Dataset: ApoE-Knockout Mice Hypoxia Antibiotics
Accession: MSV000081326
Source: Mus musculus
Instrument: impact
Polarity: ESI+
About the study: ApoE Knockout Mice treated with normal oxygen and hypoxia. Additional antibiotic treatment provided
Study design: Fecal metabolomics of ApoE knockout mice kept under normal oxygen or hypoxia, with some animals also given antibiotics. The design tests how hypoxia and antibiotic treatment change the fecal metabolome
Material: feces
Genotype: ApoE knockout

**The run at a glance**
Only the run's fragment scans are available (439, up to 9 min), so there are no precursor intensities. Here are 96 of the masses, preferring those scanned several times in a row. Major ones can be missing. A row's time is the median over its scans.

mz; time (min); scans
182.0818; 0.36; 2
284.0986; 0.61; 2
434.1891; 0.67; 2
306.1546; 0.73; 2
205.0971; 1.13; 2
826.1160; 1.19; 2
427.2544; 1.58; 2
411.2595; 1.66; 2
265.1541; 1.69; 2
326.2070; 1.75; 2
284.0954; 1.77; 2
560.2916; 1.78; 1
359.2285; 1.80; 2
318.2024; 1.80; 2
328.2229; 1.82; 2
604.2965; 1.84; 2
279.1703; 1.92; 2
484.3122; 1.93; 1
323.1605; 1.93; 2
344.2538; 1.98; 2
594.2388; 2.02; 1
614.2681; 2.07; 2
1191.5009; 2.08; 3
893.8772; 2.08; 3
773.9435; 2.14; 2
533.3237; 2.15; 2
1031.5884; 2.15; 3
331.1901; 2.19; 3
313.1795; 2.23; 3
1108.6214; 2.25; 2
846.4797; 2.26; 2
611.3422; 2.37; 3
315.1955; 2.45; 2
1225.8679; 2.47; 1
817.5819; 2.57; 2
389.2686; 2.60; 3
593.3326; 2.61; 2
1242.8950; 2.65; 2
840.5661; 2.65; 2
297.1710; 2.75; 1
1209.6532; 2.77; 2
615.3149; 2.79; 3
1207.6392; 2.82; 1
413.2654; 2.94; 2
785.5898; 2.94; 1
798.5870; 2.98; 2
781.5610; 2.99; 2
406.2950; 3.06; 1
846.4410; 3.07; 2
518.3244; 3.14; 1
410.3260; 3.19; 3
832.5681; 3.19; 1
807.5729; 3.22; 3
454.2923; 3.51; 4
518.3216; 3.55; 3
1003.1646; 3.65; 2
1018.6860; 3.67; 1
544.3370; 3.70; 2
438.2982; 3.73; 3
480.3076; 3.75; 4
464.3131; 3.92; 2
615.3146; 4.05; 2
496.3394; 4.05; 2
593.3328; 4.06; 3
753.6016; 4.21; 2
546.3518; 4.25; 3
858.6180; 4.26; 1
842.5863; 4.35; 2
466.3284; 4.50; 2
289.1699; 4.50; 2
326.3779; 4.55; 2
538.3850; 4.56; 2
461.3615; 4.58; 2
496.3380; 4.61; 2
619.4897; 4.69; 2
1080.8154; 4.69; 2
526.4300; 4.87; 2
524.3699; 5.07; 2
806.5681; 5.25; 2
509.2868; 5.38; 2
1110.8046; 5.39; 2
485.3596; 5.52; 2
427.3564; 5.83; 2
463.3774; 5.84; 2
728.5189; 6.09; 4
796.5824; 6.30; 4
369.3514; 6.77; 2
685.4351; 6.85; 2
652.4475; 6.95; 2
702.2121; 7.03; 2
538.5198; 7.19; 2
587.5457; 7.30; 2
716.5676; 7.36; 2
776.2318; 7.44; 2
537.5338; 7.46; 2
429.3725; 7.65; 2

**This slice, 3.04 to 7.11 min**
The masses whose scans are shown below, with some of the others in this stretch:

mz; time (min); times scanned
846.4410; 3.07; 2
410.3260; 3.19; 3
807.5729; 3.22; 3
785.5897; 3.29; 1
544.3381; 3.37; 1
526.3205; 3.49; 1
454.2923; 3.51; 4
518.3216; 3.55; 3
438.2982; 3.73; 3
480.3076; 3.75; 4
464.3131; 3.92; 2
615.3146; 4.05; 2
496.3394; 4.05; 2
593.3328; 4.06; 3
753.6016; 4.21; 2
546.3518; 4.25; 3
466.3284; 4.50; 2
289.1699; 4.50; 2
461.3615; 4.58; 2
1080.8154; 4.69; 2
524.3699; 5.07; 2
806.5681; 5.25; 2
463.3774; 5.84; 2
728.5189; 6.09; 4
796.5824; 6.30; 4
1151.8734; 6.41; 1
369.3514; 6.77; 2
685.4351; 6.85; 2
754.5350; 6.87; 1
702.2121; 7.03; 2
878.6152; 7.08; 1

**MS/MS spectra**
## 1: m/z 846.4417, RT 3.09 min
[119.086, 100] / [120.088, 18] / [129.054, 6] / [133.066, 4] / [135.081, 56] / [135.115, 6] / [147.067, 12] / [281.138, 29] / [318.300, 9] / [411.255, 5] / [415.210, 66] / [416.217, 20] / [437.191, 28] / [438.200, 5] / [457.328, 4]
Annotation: Best ion formula, uncertain: C48H64NO12+. Another ion of the same compound would help confirm this.
Peak formulas, by exact mass:
- 438.200 = C18H32NO11+
- 437.191 = C33H25O+
- 411.255 = C26H35O4+
- 318.300 = C18H40NO3+
- 281.138 = C15H21O5+
- 135.081 = C9H11O+
- 129.054 = C6H9O3+
- 119.086 = C9H11+

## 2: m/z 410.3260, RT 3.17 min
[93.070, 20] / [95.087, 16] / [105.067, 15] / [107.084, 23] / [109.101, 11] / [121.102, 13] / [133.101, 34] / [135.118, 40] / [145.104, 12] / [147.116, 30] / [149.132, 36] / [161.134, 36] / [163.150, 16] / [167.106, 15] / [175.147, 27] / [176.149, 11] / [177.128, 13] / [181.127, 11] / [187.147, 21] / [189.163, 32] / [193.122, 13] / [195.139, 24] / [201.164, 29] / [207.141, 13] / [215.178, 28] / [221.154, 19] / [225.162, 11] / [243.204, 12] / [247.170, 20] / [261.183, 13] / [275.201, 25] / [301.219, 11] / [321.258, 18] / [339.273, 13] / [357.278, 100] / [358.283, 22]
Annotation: The ion is C24H44NO4+. This scan alone may not settle the call.

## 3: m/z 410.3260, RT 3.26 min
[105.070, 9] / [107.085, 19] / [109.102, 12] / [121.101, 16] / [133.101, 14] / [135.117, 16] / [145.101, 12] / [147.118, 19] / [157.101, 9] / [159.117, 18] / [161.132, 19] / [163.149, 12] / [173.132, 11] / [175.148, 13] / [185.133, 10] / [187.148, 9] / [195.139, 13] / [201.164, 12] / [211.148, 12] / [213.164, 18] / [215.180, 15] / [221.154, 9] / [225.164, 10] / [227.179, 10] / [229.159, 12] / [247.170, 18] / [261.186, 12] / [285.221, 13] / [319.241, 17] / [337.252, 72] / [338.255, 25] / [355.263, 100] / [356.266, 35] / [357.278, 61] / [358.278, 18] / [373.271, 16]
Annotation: The ion is C24H44NO4+. Much of the strong signal is not assigned to this ion.

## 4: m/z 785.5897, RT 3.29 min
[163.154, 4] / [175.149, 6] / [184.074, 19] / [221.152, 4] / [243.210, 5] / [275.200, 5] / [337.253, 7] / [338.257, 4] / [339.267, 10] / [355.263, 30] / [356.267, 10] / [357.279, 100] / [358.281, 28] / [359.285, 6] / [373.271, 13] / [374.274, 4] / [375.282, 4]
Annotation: The ion is C48H81O8+. This scan alone may not settle the call.
Peak formulas, by exact mass:
- 357.279 = C24H37O2+
- 355.263 = C24H35O2+
- 339.267 = C24H35O+
- 337.253 = C24H33O+
- 275.200 = C18H27O2+
- 243.210 = C18H27+
- 175.149 = C13H19+

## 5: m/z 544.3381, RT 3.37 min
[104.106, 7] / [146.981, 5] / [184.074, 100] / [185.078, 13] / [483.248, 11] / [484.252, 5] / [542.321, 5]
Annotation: Ion C28H51NO7P+, likely [M+H]+ of C28H50NO7P; structure open. Class: Glycerophospholipids. This scan alone may not settle the call.
Peak formulas, by exact mass:
- 184.074 = C5H15NO4P+
- 104.106 = C5H14NO+

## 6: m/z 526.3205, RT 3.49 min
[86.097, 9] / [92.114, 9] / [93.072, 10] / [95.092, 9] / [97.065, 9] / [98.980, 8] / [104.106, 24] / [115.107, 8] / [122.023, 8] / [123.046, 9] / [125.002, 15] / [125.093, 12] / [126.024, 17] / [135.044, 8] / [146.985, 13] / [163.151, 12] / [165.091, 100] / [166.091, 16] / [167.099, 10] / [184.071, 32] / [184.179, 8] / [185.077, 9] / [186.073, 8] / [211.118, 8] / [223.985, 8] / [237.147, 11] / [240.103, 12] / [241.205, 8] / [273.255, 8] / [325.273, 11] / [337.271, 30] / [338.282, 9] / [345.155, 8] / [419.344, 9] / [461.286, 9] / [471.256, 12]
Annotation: Low-mass fragments fit 97.065 C6H9O+, 86.097 C5H12N+. No formula scored well. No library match.

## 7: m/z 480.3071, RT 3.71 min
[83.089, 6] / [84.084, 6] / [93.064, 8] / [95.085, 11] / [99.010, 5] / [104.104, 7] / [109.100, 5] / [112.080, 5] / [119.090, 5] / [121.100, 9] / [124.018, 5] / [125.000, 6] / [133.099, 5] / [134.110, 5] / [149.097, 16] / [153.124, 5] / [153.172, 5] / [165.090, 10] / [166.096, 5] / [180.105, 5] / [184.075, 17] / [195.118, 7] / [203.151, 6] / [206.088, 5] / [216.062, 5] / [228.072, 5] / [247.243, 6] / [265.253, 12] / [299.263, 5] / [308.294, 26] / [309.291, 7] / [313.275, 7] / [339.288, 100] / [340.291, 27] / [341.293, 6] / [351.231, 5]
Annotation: The ion is C23H47NO7P+.

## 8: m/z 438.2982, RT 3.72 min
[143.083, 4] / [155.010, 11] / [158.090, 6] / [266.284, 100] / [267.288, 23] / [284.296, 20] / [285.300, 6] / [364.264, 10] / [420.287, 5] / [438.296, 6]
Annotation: Probably LPE O-16:1, C21H44NO6P, as [M+H]+. This scan alone may not settle the call.
Peak formulas, by exact mass:
- 438.296 = C21H45NO6P+ precursor
- 420.287 = C21H43NO5P+ (H2O lost)
- 284.296 = C18H38NO+
- 266.284 = C18H36N+
- 155.010 = C3H8O5P+

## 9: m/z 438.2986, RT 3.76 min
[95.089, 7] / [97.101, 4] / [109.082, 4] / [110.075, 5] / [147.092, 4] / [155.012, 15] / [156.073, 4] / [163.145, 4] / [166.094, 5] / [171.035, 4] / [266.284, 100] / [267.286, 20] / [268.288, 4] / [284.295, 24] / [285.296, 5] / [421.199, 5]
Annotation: A weak lead: LPE O-16:1, C21H44NO6P, [M+H]+.
Peak formulas, by exact mass:
- 284.295 = C18H38NO+
- 266.284 = C18H36N+
- 97.101 = C7H13+

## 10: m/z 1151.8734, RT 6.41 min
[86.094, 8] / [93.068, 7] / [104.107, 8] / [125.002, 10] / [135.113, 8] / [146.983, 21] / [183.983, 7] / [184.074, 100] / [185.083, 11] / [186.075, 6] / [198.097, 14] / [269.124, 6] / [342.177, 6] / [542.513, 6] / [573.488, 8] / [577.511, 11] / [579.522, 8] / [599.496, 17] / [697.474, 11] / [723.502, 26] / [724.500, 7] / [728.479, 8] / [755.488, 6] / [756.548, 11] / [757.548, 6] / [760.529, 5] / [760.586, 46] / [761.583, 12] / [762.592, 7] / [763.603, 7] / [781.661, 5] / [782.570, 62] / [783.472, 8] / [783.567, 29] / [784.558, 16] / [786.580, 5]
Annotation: Low-mass fragments fit 135.113 C5H15N2O2+, 104.107 C5H14NO+. No formula scored well. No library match.

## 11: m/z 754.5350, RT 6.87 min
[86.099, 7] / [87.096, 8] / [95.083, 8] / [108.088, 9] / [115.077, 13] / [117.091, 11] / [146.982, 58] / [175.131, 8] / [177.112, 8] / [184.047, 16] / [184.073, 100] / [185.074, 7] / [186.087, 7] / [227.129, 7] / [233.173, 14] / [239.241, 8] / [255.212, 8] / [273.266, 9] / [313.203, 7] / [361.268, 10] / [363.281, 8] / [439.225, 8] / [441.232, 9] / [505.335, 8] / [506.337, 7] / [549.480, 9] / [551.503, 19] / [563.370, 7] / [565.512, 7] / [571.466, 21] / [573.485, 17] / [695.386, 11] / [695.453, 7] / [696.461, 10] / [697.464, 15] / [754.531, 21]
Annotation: Best ion formula, uncertain: C40H78NNaO8P+. Class: Glycerophospholipids.
Peak formulas, by exact mass:
- 754.531 = C40H78NNaO8P+ precursor
- 696.461 = C36H68NNaO8P+ (C4H10 lost)
- 573.485 = C35H66NaO4+
- 506.337 = C27H50NNaO4P+
- 255.212 = C19H27+
- 227.129 = C12H19O4+
- 146.982 = C2H5NaO4P+
- 117.091 = C6H13O2+
- 115.077 = C6H11O2+

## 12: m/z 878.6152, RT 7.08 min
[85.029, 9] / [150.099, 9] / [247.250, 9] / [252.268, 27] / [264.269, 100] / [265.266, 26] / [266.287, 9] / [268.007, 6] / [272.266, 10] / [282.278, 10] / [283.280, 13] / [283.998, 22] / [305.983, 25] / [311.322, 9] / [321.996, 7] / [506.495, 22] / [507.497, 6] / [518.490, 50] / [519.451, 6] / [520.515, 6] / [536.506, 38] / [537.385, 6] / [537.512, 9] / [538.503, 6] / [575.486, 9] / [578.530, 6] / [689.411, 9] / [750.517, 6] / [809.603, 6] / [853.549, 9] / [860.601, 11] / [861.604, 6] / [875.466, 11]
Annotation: Best ion formula, uncertain: C46H88NO14+. This scan alone may not settle the call.

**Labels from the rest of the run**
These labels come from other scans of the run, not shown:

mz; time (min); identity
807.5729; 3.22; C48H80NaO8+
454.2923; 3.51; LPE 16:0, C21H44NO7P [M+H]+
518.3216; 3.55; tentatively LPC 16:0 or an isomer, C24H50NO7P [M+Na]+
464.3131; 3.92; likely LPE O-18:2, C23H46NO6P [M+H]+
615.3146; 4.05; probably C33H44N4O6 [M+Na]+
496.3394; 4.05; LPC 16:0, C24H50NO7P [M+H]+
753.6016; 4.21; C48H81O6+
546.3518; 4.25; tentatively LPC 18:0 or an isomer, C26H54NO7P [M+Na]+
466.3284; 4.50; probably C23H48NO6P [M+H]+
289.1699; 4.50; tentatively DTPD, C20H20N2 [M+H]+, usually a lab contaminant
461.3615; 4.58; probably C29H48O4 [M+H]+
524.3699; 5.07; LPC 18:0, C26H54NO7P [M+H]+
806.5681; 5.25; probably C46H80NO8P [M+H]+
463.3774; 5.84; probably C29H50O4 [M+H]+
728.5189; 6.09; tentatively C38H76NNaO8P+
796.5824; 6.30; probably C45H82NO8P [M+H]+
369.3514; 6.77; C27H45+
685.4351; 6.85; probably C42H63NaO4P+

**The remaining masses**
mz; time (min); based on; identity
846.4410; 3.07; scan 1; tentatively C48H64NO12+
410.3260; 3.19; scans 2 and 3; probably C24H44NO4+
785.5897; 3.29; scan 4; probably C48H81O8+
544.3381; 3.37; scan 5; probably C28H50NO7P [M+H]+
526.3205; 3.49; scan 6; unknown
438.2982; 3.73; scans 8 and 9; likely LPE O-16:1, C21H44NO6P [M+H]+
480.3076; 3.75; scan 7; probably C23H47NO7P+
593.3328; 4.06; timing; probably [M+H]+ of the molecule that gives 615.3146 (C33H44N4O6)
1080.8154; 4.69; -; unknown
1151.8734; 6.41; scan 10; unknown
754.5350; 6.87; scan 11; tentatively C40H78NNaO8P+
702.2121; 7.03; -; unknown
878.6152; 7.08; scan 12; tentatively C46H88NO14+

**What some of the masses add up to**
- At 4.05 min, 2 masses probably come from one molecule, C33H44N4O6: 615.3146 [M+Na]+ and 593.3328 [M+H]+.